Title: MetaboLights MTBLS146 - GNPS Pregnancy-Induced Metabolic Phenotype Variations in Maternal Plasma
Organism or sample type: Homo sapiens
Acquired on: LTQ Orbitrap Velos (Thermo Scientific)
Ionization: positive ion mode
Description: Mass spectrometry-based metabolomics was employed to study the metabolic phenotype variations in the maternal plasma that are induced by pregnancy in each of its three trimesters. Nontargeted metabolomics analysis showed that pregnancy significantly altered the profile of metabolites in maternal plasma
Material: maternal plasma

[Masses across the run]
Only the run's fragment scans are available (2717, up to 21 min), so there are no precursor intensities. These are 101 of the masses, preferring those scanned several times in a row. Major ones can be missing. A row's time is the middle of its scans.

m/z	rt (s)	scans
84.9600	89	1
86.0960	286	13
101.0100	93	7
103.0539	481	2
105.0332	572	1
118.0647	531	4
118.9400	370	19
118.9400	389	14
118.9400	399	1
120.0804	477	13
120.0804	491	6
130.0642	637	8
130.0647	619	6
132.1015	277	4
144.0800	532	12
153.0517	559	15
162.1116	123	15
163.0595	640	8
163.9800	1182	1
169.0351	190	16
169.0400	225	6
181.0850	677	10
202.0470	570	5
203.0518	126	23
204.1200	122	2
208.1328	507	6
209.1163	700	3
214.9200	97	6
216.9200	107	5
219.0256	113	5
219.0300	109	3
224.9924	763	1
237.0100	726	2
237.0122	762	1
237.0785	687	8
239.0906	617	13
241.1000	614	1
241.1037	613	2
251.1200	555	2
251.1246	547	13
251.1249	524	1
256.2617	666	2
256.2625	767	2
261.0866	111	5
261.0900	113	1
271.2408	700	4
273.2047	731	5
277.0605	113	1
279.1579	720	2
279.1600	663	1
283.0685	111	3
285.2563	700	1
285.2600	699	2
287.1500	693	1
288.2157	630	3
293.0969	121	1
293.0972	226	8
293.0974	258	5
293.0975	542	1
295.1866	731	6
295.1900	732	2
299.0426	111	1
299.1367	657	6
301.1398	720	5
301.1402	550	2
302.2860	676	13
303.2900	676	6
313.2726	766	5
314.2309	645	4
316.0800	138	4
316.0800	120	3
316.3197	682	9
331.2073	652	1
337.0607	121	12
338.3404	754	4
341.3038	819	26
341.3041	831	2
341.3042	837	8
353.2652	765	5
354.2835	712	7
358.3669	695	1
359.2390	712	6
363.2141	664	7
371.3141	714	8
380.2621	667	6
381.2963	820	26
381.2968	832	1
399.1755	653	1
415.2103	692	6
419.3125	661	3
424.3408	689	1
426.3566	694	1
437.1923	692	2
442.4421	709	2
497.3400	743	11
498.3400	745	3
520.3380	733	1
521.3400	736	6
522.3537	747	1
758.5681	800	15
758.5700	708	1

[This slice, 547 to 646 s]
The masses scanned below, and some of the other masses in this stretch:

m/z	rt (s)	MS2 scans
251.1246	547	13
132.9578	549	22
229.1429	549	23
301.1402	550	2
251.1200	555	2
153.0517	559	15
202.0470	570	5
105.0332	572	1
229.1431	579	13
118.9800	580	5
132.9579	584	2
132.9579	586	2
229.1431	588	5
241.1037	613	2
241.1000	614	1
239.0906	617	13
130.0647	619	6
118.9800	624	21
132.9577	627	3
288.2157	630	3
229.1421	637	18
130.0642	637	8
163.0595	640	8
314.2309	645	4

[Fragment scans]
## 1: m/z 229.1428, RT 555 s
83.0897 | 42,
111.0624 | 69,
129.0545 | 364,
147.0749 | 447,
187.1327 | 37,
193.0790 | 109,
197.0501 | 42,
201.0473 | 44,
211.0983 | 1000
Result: Tentative composition C12H21O4+. This scan alone may not settle the call. Some main peaks are unassigned, so the spectrum may be mixed.

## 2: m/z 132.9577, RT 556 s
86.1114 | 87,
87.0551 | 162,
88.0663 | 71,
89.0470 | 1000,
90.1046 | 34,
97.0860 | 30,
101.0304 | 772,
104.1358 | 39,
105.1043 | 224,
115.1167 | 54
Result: Reads as inorganic or metal-containing ion. This scan alone may not settle the call. Estimated probability 0.65.

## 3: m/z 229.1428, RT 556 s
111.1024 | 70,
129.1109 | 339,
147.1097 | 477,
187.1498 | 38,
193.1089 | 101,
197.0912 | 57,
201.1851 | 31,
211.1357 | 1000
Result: Tentative composition C12H21O4+. This scan alone may not settle the call.

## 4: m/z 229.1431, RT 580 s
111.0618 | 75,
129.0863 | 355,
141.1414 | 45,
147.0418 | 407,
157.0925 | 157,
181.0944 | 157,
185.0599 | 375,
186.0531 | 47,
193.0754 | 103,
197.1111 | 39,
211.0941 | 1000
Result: Tentative composition C12H21O4+. This scan alone may not settle the call. Some main peaks are unassigned, so the spectrum may be mixed.

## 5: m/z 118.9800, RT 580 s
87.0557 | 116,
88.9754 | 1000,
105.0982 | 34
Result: Reads as inorganic or metal-containing ion. This scan alone may not settle the call. Estimated probability 0.78.

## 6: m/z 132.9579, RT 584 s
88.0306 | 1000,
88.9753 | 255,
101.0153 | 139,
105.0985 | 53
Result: Reads as inorganic or metal-containing ion. This scan alone may not settle the call. Estimated probability 0.72.

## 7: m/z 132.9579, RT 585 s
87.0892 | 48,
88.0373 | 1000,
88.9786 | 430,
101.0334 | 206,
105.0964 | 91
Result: Reads as inorganic or metal-containing ion. This scan alone may not settle the call. Estimated probability 0.77.

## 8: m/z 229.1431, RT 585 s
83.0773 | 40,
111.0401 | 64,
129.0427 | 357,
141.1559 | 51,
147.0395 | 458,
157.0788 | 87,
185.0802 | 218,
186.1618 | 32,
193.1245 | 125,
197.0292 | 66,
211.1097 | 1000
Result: Tentative composition C12H21O4+. This scan alone may not settle the call. Some main peaks are unassigned, so the spectrum may be mixed.

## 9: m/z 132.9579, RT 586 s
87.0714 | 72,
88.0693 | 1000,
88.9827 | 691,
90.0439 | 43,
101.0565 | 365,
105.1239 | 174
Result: Reads as inorganic or metal-containing ion. This scan alone may not settle the call. Estimated probability 0.71.

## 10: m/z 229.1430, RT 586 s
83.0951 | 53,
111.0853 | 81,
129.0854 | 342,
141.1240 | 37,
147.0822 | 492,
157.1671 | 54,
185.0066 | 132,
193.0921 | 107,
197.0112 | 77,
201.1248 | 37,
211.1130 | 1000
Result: Tentative composition C12H21O4+. This scan alone may not settle the call. Some main peaks are unassigned, so the spectrum may be mixed.

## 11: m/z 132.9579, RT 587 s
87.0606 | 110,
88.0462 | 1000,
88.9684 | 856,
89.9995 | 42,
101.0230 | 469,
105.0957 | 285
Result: Reads as inorganic or metal-containing ion. This scan alone may not settle the call. Estimated probability 0.63.

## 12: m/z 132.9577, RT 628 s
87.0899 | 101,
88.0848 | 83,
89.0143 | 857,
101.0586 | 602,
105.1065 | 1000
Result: Reads as inorganic or metal-containing ion. This scan alone may not settle the call. Estimated probability 0.74.

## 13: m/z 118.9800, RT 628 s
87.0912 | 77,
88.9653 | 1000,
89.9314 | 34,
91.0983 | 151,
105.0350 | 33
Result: Reads as inorganic or metal-containing ion. Estimated probability 0.80.

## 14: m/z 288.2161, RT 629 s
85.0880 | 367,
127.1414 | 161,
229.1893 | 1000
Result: Tentative composition C15H30NO4+. This scan alone may not settle the call. Some main peaks are unassigned, so the spectrum may be mixed.

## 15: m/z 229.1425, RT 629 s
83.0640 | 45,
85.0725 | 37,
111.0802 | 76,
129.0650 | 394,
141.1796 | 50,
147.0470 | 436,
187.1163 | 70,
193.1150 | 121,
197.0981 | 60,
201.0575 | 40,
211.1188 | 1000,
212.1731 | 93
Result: Tentative composition C12H21O4+. This scan alone may not settle the call. Some main peaks are unassigned, so the spectrum may be mixed.

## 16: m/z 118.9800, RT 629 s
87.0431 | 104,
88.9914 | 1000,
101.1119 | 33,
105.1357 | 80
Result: Reads as inorganic or metal-containing ion. This scan alone may not settle the call. Estimated probability 0.78.

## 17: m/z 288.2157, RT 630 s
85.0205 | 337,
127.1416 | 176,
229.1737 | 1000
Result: Tentative composition C15H30NO4+. This scan alone may not settle the call. Some main peaks are unassigned, so the spectrum may be mixed.

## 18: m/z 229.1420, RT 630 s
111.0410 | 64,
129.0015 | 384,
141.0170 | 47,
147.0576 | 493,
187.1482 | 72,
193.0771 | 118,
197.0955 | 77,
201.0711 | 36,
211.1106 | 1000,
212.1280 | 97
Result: Composition C12H21O4+; not identified further. This scan alone may not settle the call. Some main peaks are unassigned, so the spectrum may be mixed.

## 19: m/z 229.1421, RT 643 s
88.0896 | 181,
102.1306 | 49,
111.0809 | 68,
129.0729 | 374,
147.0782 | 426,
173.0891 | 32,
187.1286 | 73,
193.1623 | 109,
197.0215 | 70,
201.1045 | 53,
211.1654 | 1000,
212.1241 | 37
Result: Tentative composition C12H21O4+. This scan alone may not settle the call. Some main peaks are unassigned, so the spectrum may be mixed.

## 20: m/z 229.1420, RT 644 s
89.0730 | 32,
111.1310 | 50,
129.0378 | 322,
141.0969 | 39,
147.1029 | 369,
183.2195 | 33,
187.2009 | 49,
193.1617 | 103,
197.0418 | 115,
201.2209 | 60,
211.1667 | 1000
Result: Tentative composition C12H21O4+. This scan alone may not settle the call. Some main peaks are unassigned, so the spectrum may be mixed.

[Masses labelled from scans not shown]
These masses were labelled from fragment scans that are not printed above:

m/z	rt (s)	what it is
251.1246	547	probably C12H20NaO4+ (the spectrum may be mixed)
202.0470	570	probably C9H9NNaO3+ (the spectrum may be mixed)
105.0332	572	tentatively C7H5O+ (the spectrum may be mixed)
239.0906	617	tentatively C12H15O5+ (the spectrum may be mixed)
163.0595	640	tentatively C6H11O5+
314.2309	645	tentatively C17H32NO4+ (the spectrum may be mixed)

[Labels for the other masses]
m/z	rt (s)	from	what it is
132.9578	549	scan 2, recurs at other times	probably an inorganic or metal-containing ion (perhaps background, or a peak's tail)
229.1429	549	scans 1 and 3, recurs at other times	tentatively C12H21O4+ (the spectrum may be mixed) (perhaps background, or a peak's tail)
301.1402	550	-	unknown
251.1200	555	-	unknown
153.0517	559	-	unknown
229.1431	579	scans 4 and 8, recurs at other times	tentatively C12H21O4+ (the spectrum may be mixed) (perhaps background, or a peak's tail)
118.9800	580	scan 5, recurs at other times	probably an inorganic or metal-containing ion (perhaps background, or a peak's tail)
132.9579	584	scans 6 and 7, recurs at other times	probably an inorganic or metal-containing ion (perhaps background, or a peak's tail)
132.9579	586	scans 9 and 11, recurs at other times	probably an inorganic or metal-containing ion (perhaps background, or a peak's tail)
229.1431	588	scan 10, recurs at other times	tentatively C12H21O4+ (the spectrum may be mixed) (perhaps background, or a peak's tail)
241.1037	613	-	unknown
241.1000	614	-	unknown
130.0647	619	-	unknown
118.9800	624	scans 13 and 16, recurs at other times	probably an inorganic or metal-containing ion (perhaps background, or a peak's tail)
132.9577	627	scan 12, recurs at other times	probably an inorganic or metal-containing ion (perhaps background, or a peak's tail)
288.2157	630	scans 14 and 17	tentatively C15H30NO4+ (the spectrum may be mixed)
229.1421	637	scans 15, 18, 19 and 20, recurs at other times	tentatively C12H21O4+ (the spectrum may be mixed) (perhaps background, or a peak's tail)
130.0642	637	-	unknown